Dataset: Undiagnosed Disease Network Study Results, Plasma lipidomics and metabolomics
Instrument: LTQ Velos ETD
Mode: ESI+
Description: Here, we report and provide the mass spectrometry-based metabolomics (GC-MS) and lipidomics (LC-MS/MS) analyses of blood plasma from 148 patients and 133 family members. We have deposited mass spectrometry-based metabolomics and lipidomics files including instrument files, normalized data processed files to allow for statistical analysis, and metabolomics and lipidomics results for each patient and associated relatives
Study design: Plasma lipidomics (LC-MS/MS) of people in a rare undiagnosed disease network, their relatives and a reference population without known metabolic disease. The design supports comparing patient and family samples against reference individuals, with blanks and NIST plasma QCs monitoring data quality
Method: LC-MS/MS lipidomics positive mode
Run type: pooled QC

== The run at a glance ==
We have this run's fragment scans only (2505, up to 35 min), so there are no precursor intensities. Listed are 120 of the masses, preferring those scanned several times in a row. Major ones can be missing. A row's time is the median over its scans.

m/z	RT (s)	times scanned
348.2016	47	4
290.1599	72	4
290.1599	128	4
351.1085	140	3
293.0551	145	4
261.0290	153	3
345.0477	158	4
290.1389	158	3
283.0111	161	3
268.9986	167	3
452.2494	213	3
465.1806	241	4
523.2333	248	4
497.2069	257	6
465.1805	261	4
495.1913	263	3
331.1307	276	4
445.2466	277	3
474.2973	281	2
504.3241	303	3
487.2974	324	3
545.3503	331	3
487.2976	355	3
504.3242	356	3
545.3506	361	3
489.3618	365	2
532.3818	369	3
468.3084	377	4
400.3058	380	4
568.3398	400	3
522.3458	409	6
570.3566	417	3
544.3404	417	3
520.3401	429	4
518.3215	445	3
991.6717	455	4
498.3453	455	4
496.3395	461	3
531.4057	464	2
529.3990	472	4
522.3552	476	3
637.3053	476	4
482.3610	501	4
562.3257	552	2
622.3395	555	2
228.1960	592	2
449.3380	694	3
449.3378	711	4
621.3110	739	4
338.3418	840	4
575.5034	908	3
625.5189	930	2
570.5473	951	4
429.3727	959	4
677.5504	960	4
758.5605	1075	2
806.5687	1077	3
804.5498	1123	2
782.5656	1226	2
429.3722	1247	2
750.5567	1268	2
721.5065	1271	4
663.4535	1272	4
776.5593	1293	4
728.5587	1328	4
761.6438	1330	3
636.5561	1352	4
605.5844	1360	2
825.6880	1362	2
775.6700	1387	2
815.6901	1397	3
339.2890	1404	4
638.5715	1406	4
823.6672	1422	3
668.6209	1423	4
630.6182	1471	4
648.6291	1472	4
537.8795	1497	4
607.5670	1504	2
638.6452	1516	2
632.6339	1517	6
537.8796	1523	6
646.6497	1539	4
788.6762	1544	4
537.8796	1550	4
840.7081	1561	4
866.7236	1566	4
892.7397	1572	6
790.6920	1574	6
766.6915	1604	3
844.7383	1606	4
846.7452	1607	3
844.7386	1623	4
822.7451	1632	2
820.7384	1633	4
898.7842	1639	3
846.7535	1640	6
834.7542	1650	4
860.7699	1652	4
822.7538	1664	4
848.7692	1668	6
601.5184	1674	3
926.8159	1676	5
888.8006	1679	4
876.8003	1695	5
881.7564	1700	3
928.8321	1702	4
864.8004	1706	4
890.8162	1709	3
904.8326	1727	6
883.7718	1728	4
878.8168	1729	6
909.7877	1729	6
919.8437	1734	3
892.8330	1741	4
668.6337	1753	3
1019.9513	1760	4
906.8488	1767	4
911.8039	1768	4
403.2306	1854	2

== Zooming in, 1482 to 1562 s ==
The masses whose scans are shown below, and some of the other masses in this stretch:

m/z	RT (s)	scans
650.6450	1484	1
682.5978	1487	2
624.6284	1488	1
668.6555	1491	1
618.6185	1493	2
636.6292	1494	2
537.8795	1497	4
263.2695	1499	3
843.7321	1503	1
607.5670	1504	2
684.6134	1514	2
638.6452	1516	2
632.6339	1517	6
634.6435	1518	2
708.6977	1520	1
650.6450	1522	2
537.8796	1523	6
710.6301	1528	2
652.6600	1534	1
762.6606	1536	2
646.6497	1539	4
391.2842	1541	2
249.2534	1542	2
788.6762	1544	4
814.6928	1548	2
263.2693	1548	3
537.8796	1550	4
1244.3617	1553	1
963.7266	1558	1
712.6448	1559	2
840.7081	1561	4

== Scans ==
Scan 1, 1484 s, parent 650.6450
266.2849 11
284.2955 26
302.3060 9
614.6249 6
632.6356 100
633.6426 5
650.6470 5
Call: A weak lead: Cer 42:1;O2, C42H83NO3, [M+H]+. Estimated probability 0.67.
Peak formulas, by exact mass:
- m/z 650.6470 precursor
- m/z 632.6356 C42H82NO2+
- m/z 614.6249 C42H80NO+
- m/z 302.3060 C18H40NO2+
- m/z 284.2955 C18H38NO+
- m/z 266.2849 C18H36N+

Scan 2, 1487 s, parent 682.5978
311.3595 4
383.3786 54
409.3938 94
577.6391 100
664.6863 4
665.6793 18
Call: Best ion formula, uncertain: C41H80NO6+. A better scan would help confirm this.

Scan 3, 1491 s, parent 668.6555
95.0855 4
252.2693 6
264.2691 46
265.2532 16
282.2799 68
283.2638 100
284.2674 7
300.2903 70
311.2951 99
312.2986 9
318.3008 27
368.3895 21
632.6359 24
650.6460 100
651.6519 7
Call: Likely the lipid Cer 42:0;O3 (C42H85NO4, [M+H]+). Estimated probability 0.75.
Peak formulas, by exact mass:
- m/z 650.6460 C42H84NO3+
- m/z 632.6359 C42H82NO2+
- m/z 368.3895 C24H50NO+
- m/z 318.3008 C18H40NO3+
- m/z 311.2951 C20H39O2+
- m/z 300.2903 C18H38NO2+
- m/z 283.2638 C18H35O2+
- m/z 282.2799 C18H36NO+
- m/z 265.2532 C18H33O+
- m/z 264.2691 C18H34N+
- m/z 252.2693 C17H34N+
- m/z 95.0855 C7H11+

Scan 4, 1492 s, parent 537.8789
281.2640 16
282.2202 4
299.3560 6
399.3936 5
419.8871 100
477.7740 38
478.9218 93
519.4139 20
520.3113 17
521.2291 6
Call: Reads as inorganic or metal-containing ion. Estimated probability 0.80.

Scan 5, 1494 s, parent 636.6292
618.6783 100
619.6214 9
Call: Composition C41H82NO3+; not identified further. A better scan would help confirm this. Some main peaks are unassigned, so the spectrum may be mixed.

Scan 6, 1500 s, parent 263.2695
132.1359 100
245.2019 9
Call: Best ion formula, uncertain: C14H35N2O2+. A better scan would help confirm this. Some main peaks are unassigned, so the spectrum may be mixed.

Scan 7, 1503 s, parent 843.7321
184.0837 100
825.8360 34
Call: Likely the lipid SM 44:1;O2 (C49H99N2O6P, [M+H]+). A better scan would help confirm this. Estimated probability 0.87.
Peak formulas, by exact mass:
- m/z 184.0837 C8H12N2O3+•

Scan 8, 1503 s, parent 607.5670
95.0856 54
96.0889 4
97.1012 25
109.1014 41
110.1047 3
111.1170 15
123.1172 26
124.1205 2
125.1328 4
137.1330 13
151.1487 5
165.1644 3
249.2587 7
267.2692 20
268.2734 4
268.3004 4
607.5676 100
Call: Composition C39H75O4+; not identified further. Estimated probability 1.00. Class: Glycerolipids.
Peak formulas, by exact mass:
- m/z 607.5676 precursor
- m/z 267.2692 C18H35O+
- m/z 249.2587 C18H33+
- m/z 165.1644 C12H21+
- m/z 151.1487 C11H19+
- m/z 137.1330 C10H17+
- m/z 125.1328 C9H17+
- m/z 123.1172 C9H15+
- m/z 111.1170 C8H15+
- m/z 109.1014 C8H13+
- m/z 97.1012 C7H13+
- m/z 95.0856 C7H11+

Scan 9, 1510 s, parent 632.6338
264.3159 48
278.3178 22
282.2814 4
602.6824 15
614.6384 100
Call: Reads as inorganic or metal-containing ion. Estimated probability 0.80.

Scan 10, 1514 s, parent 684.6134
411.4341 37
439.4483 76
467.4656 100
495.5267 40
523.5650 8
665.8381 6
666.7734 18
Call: Composition C41H82NO6+; not identified further. A better scan would help confirm this.

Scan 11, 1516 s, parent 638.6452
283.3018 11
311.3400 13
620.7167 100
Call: Composition C41H84NO3+; not identified further. A better scan would help confirm this. Some main peaks are unassigned, so the spectrum may be mixed.

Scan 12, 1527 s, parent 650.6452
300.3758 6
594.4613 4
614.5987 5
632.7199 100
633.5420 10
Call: Composition C42H84NO3+; not identified further. A better scan would help confirm this.

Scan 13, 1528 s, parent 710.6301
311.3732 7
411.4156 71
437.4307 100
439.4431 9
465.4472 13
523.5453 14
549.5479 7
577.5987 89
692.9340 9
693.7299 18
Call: Best ion formula, uncertain: C43H84NO6+. A better scan would help confirm this.

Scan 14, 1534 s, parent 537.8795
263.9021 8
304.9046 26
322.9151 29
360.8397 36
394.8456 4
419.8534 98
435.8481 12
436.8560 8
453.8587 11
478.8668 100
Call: Reads as inorganic or metal-containing ion. Estimated probability 0.80.

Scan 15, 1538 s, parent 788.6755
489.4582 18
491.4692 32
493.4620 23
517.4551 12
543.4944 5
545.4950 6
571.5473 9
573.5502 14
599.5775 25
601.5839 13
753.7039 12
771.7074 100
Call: Composition C49H90NO6+; not identified further. A better scan would help confirm this.

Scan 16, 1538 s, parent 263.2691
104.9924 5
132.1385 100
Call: Best ion formula, uncertain: C14H35N2O2+. Estimated probability 0.74.
Peak formulas, by exact mass:
- m/z 132.1385 C7H18NO+

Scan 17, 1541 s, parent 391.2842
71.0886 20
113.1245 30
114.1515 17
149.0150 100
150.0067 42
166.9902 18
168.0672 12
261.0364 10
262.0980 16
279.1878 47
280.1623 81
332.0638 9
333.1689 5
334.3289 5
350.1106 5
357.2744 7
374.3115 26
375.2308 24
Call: Composition C24H39O4+; not identified further. A better scan would help confirm this. Some main peaks are unassigned, so the spectrum may be mixed.

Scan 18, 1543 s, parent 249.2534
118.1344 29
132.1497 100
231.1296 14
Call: No confident formula. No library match.

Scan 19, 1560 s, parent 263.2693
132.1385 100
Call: Best ion formula, uncertain: C14H35N2O2+. Estimated probability 0.74.
Peak formulas, by exact mass:
- m/z 132.1385 C7H18NO+

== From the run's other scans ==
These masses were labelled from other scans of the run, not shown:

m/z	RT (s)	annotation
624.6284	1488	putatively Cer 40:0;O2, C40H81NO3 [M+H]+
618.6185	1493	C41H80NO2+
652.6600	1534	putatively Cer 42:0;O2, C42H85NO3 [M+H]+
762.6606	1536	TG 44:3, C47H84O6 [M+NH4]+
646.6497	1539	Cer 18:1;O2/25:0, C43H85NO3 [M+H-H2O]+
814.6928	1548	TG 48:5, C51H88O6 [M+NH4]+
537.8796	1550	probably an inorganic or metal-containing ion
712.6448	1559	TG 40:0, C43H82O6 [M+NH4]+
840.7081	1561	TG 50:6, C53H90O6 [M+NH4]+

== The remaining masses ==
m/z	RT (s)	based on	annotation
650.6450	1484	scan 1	tentatively Cer 42:1;O2, C42H83NO3 [M+H]+
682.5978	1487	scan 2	tentatively C41H80NO6+
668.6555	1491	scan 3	likely Cer 42:0;O3, C42H85NO4 [M+H]+
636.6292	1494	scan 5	probably C41H82NO3+ (the spectrum may be mixed)
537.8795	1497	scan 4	probably an inorganic or metal-containing ion
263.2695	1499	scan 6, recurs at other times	tentatively C14H35N2O2+ (the spectrum may be mixed) (perhaps background, or a peak's tail)
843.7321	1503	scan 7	likely SM 44:1;O2, C49H99N2O6P [M+H]+
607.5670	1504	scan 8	C39H75O4+
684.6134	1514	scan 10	probably C41H82NO6+
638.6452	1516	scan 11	probably C41H84NO3+ (the spectrum may be mixed)
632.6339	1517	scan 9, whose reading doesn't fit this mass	unknown
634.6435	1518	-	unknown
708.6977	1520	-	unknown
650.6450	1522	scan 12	probably C42H84NO3+
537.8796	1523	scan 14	probably an inorganic or metal-containing ion
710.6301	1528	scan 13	tentatively C43H84NO6+
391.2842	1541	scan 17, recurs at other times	probably C24H39O4+ (the spectrum may be mixed) (perhaps background, or a peak's tail)
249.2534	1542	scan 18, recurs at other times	unknown (perhaps background, or a peak's tail)
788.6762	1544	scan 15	probably C49H90NO6+
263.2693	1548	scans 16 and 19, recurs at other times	tentatively C14H35N2O2+ (perhaps background, or a peak's tail)
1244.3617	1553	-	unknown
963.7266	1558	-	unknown